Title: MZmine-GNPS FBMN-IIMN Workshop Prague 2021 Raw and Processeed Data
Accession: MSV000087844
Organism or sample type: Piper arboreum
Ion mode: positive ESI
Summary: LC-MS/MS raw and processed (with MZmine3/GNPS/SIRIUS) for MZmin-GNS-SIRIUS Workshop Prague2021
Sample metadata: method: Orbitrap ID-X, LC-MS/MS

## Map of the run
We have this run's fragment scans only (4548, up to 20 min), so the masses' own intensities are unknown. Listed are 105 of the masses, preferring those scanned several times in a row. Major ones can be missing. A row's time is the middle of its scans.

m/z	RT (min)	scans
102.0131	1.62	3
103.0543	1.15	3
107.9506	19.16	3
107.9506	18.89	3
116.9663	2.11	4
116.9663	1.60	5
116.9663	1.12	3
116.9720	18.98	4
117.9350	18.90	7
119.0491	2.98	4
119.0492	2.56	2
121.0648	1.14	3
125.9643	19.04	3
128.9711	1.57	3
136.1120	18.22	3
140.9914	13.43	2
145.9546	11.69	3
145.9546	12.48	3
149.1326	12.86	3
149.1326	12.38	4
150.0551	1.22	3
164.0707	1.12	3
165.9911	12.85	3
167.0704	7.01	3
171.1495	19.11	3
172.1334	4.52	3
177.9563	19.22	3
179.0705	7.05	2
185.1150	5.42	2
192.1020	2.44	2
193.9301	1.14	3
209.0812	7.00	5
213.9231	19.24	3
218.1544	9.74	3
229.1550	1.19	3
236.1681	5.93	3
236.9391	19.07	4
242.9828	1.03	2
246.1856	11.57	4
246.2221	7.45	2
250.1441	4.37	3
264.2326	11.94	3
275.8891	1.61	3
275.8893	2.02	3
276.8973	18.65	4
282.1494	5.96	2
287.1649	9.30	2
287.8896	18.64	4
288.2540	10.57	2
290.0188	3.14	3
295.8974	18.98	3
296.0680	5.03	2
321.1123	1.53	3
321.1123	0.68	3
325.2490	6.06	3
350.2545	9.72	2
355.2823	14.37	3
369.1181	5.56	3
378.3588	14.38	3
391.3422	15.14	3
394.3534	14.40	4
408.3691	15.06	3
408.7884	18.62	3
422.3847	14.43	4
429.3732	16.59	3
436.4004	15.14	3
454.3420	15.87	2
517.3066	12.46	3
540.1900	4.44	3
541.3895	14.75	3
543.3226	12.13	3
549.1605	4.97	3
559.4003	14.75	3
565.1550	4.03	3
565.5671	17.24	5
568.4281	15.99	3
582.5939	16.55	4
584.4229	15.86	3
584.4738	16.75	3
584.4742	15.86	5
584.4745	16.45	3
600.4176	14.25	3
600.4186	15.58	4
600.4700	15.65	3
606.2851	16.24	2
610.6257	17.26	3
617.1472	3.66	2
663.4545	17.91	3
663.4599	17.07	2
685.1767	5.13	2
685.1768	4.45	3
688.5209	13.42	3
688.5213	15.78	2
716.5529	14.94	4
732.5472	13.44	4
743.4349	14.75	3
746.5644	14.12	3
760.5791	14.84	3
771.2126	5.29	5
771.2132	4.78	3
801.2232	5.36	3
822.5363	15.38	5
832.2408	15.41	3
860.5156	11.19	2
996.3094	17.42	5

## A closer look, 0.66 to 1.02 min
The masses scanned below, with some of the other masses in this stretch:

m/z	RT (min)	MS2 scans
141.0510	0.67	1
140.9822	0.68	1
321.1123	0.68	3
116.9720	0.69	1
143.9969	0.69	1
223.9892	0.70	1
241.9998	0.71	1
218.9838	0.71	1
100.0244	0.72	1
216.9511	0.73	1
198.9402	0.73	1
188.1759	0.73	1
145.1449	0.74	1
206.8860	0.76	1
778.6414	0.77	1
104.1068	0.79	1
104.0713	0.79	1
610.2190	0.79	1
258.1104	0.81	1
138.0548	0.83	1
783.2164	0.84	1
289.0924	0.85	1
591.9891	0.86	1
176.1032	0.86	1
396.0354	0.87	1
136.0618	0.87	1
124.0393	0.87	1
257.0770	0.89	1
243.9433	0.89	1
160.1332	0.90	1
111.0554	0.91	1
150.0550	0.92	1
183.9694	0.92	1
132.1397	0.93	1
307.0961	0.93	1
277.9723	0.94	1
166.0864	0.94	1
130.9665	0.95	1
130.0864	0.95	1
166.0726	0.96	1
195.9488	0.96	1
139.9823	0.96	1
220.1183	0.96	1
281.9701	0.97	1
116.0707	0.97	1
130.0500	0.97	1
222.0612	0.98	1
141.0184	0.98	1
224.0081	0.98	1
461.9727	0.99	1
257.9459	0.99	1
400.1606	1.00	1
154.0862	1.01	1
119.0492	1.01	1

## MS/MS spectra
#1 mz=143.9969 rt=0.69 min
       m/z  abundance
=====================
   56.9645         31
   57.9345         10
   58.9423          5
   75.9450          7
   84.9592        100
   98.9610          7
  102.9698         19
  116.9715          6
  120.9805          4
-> Reads as inorganic or metal-containing ion. (p = 0.80)

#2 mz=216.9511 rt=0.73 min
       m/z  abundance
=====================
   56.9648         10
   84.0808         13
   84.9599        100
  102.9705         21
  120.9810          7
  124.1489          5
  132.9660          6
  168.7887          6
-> Probably not a sample metabolite as such: calcium adduct ion, CaCH5O10+. (p = 0.71)

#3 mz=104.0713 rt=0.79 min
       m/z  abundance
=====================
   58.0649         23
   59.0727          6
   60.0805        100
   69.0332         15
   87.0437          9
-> C4H10NO2+; most likely C4H9NO2 as [M+H]+. No structure assigned. (p = 0.73).
Fragment ions: 87.0437 C4H7O2+; 69.0332 C4H5O+; 60.0805 C3H10N+; 58.0649 C3H8N+

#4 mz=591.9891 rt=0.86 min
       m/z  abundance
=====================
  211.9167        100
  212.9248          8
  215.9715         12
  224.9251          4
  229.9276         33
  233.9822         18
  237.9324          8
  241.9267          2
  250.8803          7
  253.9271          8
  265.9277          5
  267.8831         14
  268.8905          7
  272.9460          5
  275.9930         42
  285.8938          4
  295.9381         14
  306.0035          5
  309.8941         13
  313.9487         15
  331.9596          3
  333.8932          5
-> Reads as inorganic or metal-containing ion. (p = 0.80)

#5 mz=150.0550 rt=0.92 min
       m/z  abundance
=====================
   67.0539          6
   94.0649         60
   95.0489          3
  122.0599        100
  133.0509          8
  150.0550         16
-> [M+H-H2O]+ of C8H9NO3; probably Pyridoxal, Cc1ncc(CO)c(C=O)c1O or a near isomer. (p = 0.73). Class: Pyridines and derivatives.
Ranked candidates for C8H9NO3 [M+H-H2O]+: Pyridoxal, Cc1ncc(CO)c(C=O)c1O: 0.37; not listed: 0.63
Fragment ions: 150.0550 C8H8NO2+ (precursor); 122.0599 C7H8NO+; 94.0649 C6H8N+; 67.0539 C5H7+

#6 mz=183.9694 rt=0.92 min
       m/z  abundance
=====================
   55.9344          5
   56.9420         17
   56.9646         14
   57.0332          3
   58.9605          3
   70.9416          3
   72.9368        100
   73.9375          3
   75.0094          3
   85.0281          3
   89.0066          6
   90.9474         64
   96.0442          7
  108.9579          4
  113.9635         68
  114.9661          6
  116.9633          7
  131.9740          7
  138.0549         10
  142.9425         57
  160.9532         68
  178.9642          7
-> Reads as inorganic or metal-containing ion. (p = 0.80)

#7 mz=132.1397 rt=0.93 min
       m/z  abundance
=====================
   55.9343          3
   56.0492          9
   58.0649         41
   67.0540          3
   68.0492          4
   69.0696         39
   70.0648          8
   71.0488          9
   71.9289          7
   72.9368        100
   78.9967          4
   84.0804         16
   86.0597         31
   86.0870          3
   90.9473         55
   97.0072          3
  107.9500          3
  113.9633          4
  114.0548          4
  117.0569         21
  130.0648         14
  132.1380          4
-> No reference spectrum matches. Formula: undetermined. Small ions: 58.0649 C3H8N+.

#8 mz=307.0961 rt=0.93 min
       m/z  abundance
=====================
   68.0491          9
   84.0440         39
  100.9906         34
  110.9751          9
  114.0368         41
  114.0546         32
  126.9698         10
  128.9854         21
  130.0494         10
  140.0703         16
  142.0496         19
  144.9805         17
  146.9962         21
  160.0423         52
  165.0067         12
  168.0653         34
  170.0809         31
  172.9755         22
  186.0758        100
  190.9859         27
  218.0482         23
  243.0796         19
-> C11H19N2O6S+; most likely C11H18N2O6S as [M+H]+. No structure assigned. (p = 0.82). Class: Carboxylic acids and derivatives.
Fragment ions: 243.0796 C10H15N2O3S+; 218.0482 C8H12NO4S+; 186.0758 C8H12NO4+; 170.0809 C8H12NO3+; 168.0653 C8H10NO3+; 160.0423 C6H10NO2S+; 144.9805 CH5O6S+; 142.0496 C6H8NO3+; 140.0703 C7H10NO2+; 130.0494 C5H8NO3+; 128.9854 CH5O5S+; 126.9698 CH3O5S+; 114.0546 C5H8NO2+; 114.0368 C5H8NS+; 110.9751 CH3O4S+; 84.0440 C4H6NO+; 68.0491 C4H6N+

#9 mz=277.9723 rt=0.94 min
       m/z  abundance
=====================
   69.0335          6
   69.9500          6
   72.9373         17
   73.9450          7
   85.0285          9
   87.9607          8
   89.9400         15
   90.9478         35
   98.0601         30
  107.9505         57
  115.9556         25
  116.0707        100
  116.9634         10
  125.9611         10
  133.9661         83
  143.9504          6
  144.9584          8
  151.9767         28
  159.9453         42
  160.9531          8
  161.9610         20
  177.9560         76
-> Reads as inorganic or metal-containing ion. (p = 0.80)

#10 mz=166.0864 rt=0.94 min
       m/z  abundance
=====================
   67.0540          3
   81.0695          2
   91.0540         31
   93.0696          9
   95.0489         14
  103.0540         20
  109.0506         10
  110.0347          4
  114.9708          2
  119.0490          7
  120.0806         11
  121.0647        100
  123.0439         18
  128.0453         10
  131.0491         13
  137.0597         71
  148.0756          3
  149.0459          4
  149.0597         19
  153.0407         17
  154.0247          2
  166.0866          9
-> Tentatively Norsalsolinol, Oc1cc2c(cc1O)CNCC2 (C9H11NO2, [M+H]+). (p = 0.60). Class: Tetrahydroisoquinolines.
Ranked candidates for C9H11NO2 [M+H]+: Norsalsolinol, Oc1cc2c(cc1O)CNCC2: 0.60; 5-methyl-2,3-dihydro-1H-isoindole-4,6-diol, Cc1c(O)cc2c(c1O)CNC2: 0.07; 3-(azetidin-3-yl)benzene-1,2-diol, Oc1cccc(C2CNC2)c1O: 0.07; 1,2,3,4-tetrahydroisoquinoline-7,8-diol, Oc1ccc2c(c1O)CNCC2: 0.04; not listed: 0.22
Fragment ions: 166.0866 C9H12NO2+ (precursor); 149.0597 C9H9O2+; 137.0597 C8H9O2+; 131.0491 C9H7O+; 123.0439 C7H7O2+; 121.0647 C8H9O+; 120.0806 C8H10N+; 119.0490 C8H7O+; 103.0540 C8H7+; 95.0489 C6H7O+; 93.0696 C7H9+; 91.0540 C7H7+

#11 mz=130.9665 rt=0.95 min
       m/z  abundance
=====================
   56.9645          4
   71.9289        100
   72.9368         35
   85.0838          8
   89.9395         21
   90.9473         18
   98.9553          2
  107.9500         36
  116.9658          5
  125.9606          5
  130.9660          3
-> Reads as inorganic or metal-containing ion. (p = 0.80)

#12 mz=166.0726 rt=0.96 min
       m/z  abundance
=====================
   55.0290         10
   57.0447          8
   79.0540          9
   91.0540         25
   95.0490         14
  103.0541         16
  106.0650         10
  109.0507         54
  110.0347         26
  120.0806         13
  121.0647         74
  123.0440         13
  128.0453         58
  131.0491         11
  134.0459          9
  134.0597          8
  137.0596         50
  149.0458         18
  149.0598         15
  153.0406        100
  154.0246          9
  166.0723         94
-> C6H8N5O+; most likely C6H7N5O as [M+H]+. No structure assigned.

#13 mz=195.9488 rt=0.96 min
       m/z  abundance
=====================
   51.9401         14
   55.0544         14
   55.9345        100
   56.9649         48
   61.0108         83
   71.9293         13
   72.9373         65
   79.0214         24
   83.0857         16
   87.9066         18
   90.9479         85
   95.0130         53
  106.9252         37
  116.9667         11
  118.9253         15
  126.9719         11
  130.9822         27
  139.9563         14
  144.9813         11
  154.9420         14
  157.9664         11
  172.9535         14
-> Reads as inorganic or metal-containing ion. (p = 0.80)

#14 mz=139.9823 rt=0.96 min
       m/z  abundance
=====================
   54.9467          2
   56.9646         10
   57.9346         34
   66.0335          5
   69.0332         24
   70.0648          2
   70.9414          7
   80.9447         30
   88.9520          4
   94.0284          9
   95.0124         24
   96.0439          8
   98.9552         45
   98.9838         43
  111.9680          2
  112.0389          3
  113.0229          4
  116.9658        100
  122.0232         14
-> Reads as inorganic or metal-containing ion. (p = 0.80)

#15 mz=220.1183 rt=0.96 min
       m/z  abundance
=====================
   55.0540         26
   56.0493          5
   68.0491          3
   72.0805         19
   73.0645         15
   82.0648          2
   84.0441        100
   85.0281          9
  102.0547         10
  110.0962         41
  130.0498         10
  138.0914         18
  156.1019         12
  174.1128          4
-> C9H18NO5+; most likely C9H17NO5 as [M+H]+. No structure assigned. (p = 0.99).
Fragment ions: 156.1019 C8H14NO2+; 138.0914 C8H12NO+; 130.0498 C5H8NO3+; 110.0962 C7H12N+; 102.0547 C4H8NO2+; 85.0281 C4H5O2+; 84.0441 C4H6NO+; 73.0645 C4H9O+; 72.0805 C4H10N+; 56.0493 C3H6N+; 55.0540 C4H7+

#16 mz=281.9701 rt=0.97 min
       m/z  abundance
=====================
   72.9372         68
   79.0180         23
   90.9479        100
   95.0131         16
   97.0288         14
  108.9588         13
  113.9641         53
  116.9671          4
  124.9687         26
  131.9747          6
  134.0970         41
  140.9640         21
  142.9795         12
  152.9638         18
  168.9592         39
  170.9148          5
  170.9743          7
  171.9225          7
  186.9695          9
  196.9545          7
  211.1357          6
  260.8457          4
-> Reads as inorganic or metal-containing ion. (p = 0.80)

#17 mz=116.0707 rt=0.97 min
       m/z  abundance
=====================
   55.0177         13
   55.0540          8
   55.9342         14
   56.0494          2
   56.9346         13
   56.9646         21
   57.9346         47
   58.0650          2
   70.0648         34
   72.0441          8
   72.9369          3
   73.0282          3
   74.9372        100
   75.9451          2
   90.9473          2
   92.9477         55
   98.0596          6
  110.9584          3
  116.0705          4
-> Composition C5H10NO2+; not identified further. Much of the strong signal is not assigned to this ion.

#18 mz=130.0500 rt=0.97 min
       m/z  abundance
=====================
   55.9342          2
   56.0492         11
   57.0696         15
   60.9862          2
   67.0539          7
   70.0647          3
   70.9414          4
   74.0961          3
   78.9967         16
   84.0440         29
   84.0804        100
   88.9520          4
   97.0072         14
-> Composition C5H8NO3+; not identified further. Much of the strong signal is not assigned to this ion.

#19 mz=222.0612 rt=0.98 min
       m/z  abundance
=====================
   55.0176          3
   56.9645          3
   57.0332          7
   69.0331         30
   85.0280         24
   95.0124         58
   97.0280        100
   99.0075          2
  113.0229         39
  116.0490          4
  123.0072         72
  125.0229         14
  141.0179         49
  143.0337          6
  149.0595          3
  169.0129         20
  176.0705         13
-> C7H12NO7+; most likely C7H8O7 as [M+NH4]+. No structure assigned. (p = 0.99).
Fragment ions: 169.0129 C7H5O5+; 143.0337 C6H7O4+; 141.0179 C6H5O4+; 125.0229 C6H5O3+; 113.0229 C5H5O3+; 97.0280 C5H5O2+; 95.0124 C5H3O2+; 85.0280 C4H5O2+; 69.0331 C4H5O+; 57.0332 C3H5O+

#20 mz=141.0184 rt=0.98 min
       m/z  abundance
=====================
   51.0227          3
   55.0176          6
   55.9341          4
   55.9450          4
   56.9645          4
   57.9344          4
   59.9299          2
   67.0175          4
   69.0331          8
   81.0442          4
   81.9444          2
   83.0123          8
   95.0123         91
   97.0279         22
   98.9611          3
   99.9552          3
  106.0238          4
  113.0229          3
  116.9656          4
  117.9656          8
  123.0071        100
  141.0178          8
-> Composition C6H5O4+; not identified further. (p = 1.00).
Fragment ions: 141.0178 C6H5O4+ (precursor); 97.0279 C5H5O2+; 95.0123 C5H3O2+; 83.0123 C4H3O2+; 69.0331 C4H5O+; 67.0175 C4H3O+; 55.0176 C3H3O+

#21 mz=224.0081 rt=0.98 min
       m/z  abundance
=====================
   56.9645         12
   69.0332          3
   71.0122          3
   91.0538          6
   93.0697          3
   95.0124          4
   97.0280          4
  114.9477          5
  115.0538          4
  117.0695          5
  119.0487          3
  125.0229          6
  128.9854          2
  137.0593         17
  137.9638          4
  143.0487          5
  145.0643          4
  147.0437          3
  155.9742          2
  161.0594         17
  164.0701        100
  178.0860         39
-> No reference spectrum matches. Formula: undetermined.

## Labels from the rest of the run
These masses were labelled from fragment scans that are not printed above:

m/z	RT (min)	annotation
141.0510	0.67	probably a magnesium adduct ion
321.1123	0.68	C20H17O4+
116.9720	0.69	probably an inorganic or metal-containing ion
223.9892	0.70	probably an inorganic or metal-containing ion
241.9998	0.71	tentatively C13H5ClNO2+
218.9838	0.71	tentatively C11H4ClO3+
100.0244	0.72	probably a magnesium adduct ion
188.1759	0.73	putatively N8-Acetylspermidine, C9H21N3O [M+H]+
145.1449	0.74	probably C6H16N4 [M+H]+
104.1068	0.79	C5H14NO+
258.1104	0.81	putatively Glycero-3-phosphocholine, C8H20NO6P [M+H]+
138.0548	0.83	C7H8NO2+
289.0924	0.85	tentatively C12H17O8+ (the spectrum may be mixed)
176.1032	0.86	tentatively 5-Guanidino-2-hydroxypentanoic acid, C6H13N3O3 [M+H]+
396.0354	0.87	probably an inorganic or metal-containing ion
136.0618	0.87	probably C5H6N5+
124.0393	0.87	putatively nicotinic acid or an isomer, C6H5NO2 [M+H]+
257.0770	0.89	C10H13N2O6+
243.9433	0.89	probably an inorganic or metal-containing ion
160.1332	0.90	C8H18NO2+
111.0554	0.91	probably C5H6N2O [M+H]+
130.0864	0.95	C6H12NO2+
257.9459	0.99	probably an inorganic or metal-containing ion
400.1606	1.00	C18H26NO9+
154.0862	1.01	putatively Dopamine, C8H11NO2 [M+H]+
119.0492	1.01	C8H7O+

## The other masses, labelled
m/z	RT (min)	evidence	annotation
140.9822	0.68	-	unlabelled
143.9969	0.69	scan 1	probably an inorganic or metal-containing ion
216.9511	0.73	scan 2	probably a calcium adduct ion
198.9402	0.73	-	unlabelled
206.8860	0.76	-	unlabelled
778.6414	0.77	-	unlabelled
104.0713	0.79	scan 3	probably C4H9NO2 [M+H]+
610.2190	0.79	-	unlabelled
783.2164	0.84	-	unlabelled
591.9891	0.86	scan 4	probably an inorganic or metal-containing ion
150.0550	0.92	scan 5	likely Pyridoxal or an isomer, C8H9NO3 [M+H-H2O]+
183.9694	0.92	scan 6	probably an inorganic or metal-containing ion
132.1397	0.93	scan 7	unlabelled
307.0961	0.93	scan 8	probably C11H18N2O6S [M+H]+
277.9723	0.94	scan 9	probably an inorganic or metal-containing ion
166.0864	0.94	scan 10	tentatively Norsalsolinol, C9H11NO2 [M+H]+
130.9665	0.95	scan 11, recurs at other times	probably an inorganic or metal-containing ion (perhaps background, or a peak's tail)
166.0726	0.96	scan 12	probably C6H7N5O [M+H]+
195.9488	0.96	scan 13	probably an inorganic or metal-containing ion
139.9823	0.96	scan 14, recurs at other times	probably an inorganic or metal-containing ion (perhaps background, or a peak's tail)
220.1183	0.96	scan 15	probably C9H17NO5 [M+H]+
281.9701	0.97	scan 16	probably an inorganic or metal-containing ion
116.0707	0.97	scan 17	probably C5H10NO2+ (the spectrum may be mixed)
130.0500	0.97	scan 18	probably C5H8NO3+ (the spectrum may be mixed)
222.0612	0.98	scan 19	probably C7H8O7 [M+NH4]+
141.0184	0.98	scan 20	C6H5O4+
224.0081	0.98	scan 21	unlabelled
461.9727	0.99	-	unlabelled